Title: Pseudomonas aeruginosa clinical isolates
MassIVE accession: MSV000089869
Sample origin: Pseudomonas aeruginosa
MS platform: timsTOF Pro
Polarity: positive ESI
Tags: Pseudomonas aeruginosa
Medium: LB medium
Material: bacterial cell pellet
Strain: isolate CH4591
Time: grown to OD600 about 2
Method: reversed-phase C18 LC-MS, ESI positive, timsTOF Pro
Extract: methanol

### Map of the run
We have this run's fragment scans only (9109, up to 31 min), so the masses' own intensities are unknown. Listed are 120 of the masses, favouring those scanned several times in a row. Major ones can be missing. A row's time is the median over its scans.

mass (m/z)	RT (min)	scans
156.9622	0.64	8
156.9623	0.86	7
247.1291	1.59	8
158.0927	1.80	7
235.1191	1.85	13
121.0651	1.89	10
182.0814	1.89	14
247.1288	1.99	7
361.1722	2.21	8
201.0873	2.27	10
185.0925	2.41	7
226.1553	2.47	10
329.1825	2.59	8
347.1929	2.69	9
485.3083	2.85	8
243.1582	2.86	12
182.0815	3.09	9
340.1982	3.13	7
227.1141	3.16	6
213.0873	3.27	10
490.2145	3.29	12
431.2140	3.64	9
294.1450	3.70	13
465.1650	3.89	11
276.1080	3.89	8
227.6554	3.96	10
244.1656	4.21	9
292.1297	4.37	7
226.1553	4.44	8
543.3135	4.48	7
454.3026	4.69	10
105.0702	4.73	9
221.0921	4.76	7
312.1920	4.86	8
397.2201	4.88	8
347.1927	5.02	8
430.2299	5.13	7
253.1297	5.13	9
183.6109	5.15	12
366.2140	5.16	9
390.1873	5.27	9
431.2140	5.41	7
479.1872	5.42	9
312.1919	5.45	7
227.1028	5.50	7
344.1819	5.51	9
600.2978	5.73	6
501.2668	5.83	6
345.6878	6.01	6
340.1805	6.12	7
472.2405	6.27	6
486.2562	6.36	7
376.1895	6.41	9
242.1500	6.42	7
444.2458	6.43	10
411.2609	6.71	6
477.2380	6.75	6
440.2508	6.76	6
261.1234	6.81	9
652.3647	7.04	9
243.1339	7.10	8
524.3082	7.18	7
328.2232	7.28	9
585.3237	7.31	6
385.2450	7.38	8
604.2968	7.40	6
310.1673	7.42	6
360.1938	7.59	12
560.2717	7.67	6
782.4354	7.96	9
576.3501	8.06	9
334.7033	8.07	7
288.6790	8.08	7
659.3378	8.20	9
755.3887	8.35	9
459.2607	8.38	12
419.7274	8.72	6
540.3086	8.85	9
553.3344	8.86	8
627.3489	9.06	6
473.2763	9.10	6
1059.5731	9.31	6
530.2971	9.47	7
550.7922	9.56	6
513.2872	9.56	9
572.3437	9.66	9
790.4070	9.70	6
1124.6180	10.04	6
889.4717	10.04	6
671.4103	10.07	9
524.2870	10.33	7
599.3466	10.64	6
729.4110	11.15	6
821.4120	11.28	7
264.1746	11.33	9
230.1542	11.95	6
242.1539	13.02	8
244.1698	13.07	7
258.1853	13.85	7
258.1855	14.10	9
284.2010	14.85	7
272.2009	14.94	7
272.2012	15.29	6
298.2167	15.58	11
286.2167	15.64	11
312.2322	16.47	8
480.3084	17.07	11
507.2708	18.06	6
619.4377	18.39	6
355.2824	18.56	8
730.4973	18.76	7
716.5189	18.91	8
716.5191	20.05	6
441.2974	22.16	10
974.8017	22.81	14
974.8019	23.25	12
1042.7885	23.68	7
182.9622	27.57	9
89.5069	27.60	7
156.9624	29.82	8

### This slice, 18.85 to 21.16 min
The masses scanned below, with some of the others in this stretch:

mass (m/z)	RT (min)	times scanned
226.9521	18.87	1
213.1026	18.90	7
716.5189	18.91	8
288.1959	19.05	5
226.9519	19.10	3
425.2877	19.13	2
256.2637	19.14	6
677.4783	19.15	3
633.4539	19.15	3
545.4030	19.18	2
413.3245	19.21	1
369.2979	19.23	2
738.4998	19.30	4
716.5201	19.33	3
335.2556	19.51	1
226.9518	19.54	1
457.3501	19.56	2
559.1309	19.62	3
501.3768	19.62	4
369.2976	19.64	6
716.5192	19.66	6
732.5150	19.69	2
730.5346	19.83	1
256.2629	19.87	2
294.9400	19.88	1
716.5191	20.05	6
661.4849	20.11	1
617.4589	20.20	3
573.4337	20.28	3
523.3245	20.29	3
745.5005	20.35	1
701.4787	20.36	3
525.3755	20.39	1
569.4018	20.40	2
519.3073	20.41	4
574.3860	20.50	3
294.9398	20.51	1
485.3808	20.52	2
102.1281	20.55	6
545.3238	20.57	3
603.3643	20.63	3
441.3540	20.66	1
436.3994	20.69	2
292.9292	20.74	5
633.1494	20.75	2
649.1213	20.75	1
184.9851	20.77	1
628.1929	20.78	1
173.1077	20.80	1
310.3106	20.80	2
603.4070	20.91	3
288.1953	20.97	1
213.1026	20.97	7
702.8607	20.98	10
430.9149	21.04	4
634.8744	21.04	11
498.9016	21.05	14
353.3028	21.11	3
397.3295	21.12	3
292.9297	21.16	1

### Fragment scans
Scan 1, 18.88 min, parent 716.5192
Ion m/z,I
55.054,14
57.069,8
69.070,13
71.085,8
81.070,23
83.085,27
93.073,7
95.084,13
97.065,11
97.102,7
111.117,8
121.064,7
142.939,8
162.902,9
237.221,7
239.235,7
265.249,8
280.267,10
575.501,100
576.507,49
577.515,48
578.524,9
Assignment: phosphatidylethanolamine; PE 34:2; C39H74NO8P; [M+H]+. Sum composition; the individual chains are not resolved.
Annotated peaks:
- m/z 55.054 C4H7+
- m/z 57.069 C4H9+
- m/z 69.070 C5H9+
- m/z 71.085 C5H11+
- m/z 81.070 C6H9+
- m/z 83.085 C6H11+
- m/z 97.065 C6H9O+
- m/z 97.102 C7H13+
- m/z 111.117 C8H15+
- m/z 121.064 C8H9O+

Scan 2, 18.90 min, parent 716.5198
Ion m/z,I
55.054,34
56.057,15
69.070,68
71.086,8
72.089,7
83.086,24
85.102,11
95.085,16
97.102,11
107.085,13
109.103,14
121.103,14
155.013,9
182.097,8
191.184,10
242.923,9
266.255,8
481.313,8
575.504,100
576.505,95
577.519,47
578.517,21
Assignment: Fragments are those of a phosphatidylethanolamine. Mass fits PE 34:2, C39H74NO8P, as [M+H]+. Sum composition; the individual chains are not resolved.
Annotated peaks:
- m/z 55.054 C4H7+
- m/z 69.070 C5H9+
- m/z 71.086 C5H11+
- m/z 83.086 C6H11+
- m/z 85.102 C6H13+
- m/z 95.085 C7H11+
- m/z 97.102 C7H13+
- m/z 107.085 C8H11+
- m/z 182.097 C13H12N+
- m/z 575.504 C37H67O4+ (C2H8NO4P lost)
- m/z 577.519 C37H69O4+ (C2H6NO4P lost)
- m/z 578.517 C36H68NO4+ (C3H7O4P lost)

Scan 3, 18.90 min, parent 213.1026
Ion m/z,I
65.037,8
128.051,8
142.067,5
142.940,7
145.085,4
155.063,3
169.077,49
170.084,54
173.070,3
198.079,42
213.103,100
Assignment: Putatively Harmine (C13H12N2O, [M+H]+): COc1ccc2c(c1)[nH]c1c(C)nccc12. Class: Alkaloids and derivatives > Harmala alkaloids.
Annotated peaks:
- m/z 169.077 C11H9N2+ (C2H4O lost)
- m/z 170.084 C11H10N2+•
- m/z 198.079 C12H10N2O+•
- m/z 213.103 C13H13N2O+ precursor

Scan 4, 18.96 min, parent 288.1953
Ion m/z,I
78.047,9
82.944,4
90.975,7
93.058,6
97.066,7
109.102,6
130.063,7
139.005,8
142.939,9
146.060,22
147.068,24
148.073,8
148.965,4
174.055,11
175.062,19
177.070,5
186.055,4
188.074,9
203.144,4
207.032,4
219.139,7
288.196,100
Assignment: Composition C18H26NO2+; not identified further.
Annotated peaks:
- m/z 78.047 C6H6+•
- m/z 93.058 C6H7N+•
- m/z 97.066 C6H9O+ (C12H17NO lost)
- m/z 109.102 C8H13+ (C10H13NO2 lost)
- m/z 146.060 C9H8NO+ (C9H18O lost)
- m/z 147.068 C9H9NO+•
- m/z 174.055 C10H8NO2+ (C8H18 lost)
- m/z 203.144 C14H19O+ (C4H7NO lost)
- m/z 219.139 C14H19O2+ (C4H7N lost)
- m/z 288.196 C18H26NO2+ precursor

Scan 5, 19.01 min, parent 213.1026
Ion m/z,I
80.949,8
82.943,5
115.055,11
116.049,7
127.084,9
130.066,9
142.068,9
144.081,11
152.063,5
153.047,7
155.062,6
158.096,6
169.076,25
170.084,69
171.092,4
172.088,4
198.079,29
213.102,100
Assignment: Formula C13H12N2O, ion [M+H]+. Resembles Harmine (COc1ccc2c(c1)[nH]c1c(C)nccc12) but not peak for peak; possibly an isomer. Belongs to Alkaloids and derivatives / Harmala alkaloids.
Annotated peaks:
- m/z 115.055 C9H7+ (C4H6N2O lost)
- m/z 144.081 C10H10N+ (C3H3NO lost)
- m/z 169.076 C11H9N2+ (C2H4O lost)
- m/z 170.084 C11H10N2+•
- m/z 198.079 C12H10N2O+•
- m/z 213.102 C13H13N2O+ precursor

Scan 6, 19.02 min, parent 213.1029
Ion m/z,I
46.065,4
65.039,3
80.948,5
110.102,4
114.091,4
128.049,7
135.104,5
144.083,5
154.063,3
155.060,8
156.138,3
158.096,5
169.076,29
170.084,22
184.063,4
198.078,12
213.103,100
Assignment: [M+H]+ of C13H12N2O. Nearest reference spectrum Harmine, COc1ccc2c(c1)[nH]c1c(C)nccc12; the fit is partial, so an isomer is as likely. Belongs to Harmala alkaloids.
Annotated peaks:
- m/z 128.049 C9H6N+ (C4H7NO lost)
- m/z 169.076 C11H9N2+ (C2H4O lost)
- m/z 170.084 C11H10N2+•
- m/z 198.078 C12H10N2O+•
- m/z 213.103 C13H13N2O+ precursor

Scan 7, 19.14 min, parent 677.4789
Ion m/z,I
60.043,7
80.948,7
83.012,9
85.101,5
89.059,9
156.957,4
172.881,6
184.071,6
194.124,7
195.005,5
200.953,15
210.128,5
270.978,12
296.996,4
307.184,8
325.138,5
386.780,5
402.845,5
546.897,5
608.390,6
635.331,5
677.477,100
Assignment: Fragments with one fitting formula: 89.059 C4H9O2+, 85.101 C6H13+, 83.012 C4H3O2+. Often a marker: 89.059 (polyethylene glycol unit); isomers are possible. No formula scored well. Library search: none.

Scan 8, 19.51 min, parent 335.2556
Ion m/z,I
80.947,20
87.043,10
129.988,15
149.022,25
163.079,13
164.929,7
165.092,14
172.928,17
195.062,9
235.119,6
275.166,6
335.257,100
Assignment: Composition C19H36NaO3+; not identified further. This ion alone may not settle the call.

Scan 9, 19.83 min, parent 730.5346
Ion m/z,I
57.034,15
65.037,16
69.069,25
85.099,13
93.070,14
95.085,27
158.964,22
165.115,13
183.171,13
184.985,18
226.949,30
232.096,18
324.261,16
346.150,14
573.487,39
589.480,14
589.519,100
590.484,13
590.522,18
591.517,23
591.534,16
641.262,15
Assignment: phosphatidylethanolamine; PE 35:2; C40H76NO8P; [M+H]+.
Annotated peaks:
- m/z 57.034 C3H5O+
- m/z 69.069 C5H9+
- m/z 93.070 C7H9+
- m/z 95.085 C7H11+
- m/z 165.115 C10H15NO+•
- m/z 184.985 C3H6O7P+
- m/z 573.487 C37H65O4+
- m/z 589.519 C38H69O4+ (C2H8NO4P lost)
- m/z 590.484 C37H67O3P+•
- m/z 591.534 C38H71O4+ (C2H6NO4P lost)

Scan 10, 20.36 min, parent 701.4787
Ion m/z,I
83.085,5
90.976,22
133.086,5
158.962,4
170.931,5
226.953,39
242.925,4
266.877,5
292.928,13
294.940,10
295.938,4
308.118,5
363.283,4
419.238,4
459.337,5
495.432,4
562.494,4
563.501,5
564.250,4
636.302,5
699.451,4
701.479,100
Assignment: Fragments with one fitting formula: 133.086 C6H13O3+, 83.085 C6H11+. No formula scored well. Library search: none.

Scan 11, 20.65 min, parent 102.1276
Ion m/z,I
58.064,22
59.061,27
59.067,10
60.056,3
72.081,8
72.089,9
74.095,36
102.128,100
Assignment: Composition C6H16N+; not identified further. A better scan would help confirm this.

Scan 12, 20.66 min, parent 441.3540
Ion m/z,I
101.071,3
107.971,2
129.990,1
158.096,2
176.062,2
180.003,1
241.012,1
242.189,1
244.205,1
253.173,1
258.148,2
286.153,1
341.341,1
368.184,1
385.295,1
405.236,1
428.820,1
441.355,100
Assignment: Tentative composition C24H50NaO5+. This ion alone may not settle the call.

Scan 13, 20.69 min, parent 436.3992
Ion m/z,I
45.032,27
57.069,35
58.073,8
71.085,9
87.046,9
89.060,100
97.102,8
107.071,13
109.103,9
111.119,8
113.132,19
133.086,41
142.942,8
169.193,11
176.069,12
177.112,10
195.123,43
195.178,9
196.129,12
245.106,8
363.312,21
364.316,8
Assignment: C24H54NO5+; most likely C24H50O5 as [M+NH4]+. No structure assigned.
Ranked candidates for C24H50O5 [M+NH4]+:
- 2-[2-[2-(2-hexadecoxyethoxy)ethoxy]ethoxy]ethanol, CCCCCCCCCCCCCCCCOCCOCCOCCOCCO: 0.46
- 2-[2-[2-(2-hexadecan-6-yloxyethoxy)ethoxy]ethoxy]ethanol, CCCCCCCCCCC(CCCCC)OCCOCCOCCOCCO: 0.05
- none of these: 0.49
Annotated peaks:
- m/z 57.069 C4H9+
- m/z 71.085 C5H11+
- m/z 97.102 C7H13+
- m/z 107.071 C4H11O3+
- m/z 113.132 C8H17+
- m/z 195.123 C8H19O5+
- m/z 363.312 C20H43O5+ (C4H11N lost)

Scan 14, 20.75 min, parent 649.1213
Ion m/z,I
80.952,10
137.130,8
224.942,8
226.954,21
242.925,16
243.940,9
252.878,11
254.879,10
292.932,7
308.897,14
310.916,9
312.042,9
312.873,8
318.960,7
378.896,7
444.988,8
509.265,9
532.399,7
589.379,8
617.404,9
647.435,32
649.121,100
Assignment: Reads as inorganic or metal-containing ion.

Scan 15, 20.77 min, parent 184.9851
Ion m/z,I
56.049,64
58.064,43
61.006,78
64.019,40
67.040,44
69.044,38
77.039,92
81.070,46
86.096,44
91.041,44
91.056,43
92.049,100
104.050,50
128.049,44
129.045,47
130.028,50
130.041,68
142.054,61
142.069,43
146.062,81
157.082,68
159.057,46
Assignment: No formula scored well. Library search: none.

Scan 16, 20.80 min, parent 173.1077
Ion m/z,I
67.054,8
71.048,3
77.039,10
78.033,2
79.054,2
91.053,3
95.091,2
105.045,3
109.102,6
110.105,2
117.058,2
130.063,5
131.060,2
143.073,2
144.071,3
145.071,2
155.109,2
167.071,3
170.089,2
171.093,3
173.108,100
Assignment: Composition C11H13N2+; not identified further.

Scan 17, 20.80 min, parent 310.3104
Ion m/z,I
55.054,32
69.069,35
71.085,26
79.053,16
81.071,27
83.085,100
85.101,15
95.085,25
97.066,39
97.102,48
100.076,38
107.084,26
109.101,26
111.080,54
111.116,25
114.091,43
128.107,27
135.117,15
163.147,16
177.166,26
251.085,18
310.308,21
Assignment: Composition C20H40NO+; not identified further.
Annotated peaks:
- m/z 55.054 C4H7+
- m/z 71.085 C5H11+
- m/z 81.071 C6H9+
- m/z 83.085 C6H11+
- m/z 85.101 C6H13+
- m/z 95.085 C7H11+
- m/z 97.066 C6H9O+
- m/z 97.102 C7H13+
- m/z 100.076 C5H10NO+
- m/z 109.101 C8H13+
- m/z 111.080 C7H11O+ (C13H29N lost)
- m/z 111.116 C8H15+ (C12H25NO lost)
- m/z 114.091 C6H12NO+ (C14H28 lost)
- m/z 128.107 C7H14NO+ (C13H26 lost)
- m/z 135.117 C10H15+
- m/z 310.308 C20H40NO+ precursor

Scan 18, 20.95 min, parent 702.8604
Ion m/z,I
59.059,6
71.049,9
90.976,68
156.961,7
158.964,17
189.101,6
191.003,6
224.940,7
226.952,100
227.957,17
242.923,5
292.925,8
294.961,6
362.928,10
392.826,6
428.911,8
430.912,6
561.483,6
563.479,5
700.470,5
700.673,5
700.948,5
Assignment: Reads as salt cluster ion. A better scan would help confirm this.

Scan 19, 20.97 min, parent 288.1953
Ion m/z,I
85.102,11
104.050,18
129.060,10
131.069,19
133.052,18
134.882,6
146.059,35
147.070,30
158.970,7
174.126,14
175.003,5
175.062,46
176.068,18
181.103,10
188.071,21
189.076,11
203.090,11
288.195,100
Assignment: Composition C18H26NO2+; not identified further. A better scan would help confirm this.

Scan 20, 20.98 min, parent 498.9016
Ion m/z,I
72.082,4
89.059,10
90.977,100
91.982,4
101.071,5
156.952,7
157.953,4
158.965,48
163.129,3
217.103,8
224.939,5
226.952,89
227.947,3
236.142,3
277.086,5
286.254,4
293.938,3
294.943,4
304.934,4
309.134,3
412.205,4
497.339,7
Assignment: Reads as salt cluster ion.

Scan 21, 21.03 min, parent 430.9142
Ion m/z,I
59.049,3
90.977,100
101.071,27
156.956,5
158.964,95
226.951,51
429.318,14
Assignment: Reads as salt cluster ion.

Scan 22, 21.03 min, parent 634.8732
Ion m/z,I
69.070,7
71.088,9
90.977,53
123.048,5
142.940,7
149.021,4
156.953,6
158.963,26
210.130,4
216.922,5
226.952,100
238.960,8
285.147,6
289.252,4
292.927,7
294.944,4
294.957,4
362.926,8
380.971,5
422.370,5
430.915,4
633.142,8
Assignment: Reads as salt cluster ion.

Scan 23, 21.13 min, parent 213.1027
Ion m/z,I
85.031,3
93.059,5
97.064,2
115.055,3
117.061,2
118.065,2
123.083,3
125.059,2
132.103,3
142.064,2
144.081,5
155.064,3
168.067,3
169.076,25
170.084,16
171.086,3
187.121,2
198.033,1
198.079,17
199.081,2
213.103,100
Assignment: [M+H]+ of C13H12N2O; best candidate, uncertain: Harmine, COc1ccc2c(c1)[nH]c1c(C)nccc12. A better scan would help confirm this.
Ranked candidates for C13H12N2O [M+H]+:
- Harmine, COc1ccc2c(c1)[nH]c1c(C)nccc12: 0.63
- 4-Methoxy-1-methyl-9h-pyrido[3,4-b]indole, COc1cnc(C)c2[nH]c3ccccc3c12: 0.11
- 6-Methoxyharman, COc1ccc2[nH]c3c(C)nccc3c2c1: 0.07
- none of these: 0.19
Annotated peaks:
- m/z 97.064 C6H9O+ (C7H4N2 lost)
- m/z 115.055 C9H7+ (C4H6N2O lost)
- m/z 118.065 C8H8N+ (C5H5NO lost)
- m/z 142.064 C10H8N+ (C3H5NO lost)
- m/z 144.081 C10H10N+ (C3H3NO lost)
- m/z 169.076 C11H9N2+ (C2H4O lost)
- m/z 170.084 C11H10N2+•
- m/z 198.079 C12H10N2O+•
- m/z 213.103 C13H13N2O+ precursor

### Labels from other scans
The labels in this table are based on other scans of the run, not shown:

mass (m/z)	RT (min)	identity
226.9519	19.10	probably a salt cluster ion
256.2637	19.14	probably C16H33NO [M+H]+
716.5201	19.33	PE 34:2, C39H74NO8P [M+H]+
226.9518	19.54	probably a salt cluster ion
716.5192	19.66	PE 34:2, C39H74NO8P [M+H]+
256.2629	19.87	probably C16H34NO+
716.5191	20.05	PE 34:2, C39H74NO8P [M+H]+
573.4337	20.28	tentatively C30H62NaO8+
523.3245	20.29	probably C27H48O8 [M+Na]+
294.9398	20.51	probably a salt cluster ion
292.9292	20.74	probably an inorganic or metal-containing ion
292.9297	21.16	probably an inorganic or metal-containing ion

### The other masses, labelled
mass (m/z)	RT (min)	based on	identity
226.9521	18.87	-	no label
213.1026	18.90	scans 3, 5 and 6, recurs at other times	putatively Harmine, C13H12N2O [M+H]+ (perhaps background, or a peak's tail)
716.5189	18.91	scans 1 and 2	PE 34:2, C39H74NO8P [M+H]+
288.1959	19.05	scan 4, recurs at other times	C18H26NO2+ (perhaps background, or a peak's tail)
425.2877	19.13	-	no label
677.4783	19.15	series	likely an ethoxylated polymer, one of a series 44.026 Da apart in neutral mass
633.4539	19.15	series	likely an ethoxylated polymer, one of a series 44.026 Da apart in neutral mass
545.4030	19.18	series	likely an ethoxylated polymer, one of a series 44.026 Da apart in neutral mass
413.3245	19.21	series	likely an ethoxylated polymer, one of a series 44.026 Da apart in neutral mass
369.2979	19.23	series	likely an ethoxylated polymer, one of a series 44.026 Da apart in neutral mass
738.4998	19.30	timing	probably [M+Na]+ of the molecule that gives 716.5201 (PE 34:2)
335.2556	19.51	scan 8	probably C19H36NaO3+
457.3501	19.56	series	likely an ethoxylated polymer, one of a series 44.026 Da apart in neutral mass
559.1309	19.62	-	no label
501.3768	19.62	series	likely an ethoxylated polymer, one of a series 44.026 Da apart in neutral mass
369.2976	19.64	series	likely an ethoxylated polymer, one of a series 44.026 Da apart in neutral mass
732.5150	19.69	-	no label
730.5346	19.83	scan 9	PE 35:2, C40H76NO8P [M+H]+
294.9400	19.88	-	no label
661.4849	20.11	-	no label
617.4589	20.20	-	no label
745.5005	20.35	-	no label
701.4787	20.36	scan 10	no label
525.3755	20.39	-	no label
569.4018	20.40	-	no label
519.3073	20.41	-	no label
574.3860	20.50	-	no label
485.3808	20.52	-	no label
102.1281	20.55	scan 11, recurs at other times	probably C6H16N+ (perhaps background, or a peak's tail)
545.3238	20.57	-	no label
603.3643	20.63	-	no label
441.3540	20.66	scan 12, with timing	probably [M+Na]+ of the molecule that gives 436.3994 (C24H50O5)
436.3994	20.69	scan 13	probably C24H50O5 [M+NH4]+
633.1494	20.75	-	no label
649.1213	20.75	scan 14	probably an inorganic or metal-containing ion
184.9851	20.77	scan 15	no label
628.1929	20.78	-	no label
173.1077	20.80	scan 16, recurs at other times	probably C11H13N2+ (perhaps background, or a peak's tail)
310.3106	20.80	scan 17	C20H40NO+
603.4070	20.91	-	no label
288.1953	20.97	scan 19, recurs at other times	probably C18H26NO2+ (perhaps background, or a peak's tail)
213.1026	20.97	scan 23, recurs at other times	tentatively Harmine, C13H12N2O [M+H]+ (perhaps background, or a peak's tail)
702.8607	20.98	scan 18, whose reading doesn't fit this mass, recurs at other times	no label (perhaps background, or a peak's tail)
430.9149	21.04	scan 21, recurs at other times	probably a salt cluster ion (perhaps background, or a peak's tail)
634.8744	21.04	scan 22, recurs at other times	probably a salt cluster ion (perhaps background, or a peak's tail)
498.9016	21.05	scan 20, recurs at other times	probably a salt cluster ion (perhaps background, or a peak's tail)
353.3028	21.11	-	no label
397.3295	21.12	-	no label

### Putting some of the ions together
- At 19.33 min, 2 masses probably come from one molecule, PE 34:2 (C39H74NO8P): 716.5201 [M+H]+ and 738.4998 [M+Na]+.
- At 20.69 min, 2 masses probably come from one molecule, C24H50O5: 436.3994 [M+NH4]+ and 441.3540 [M+Na]+.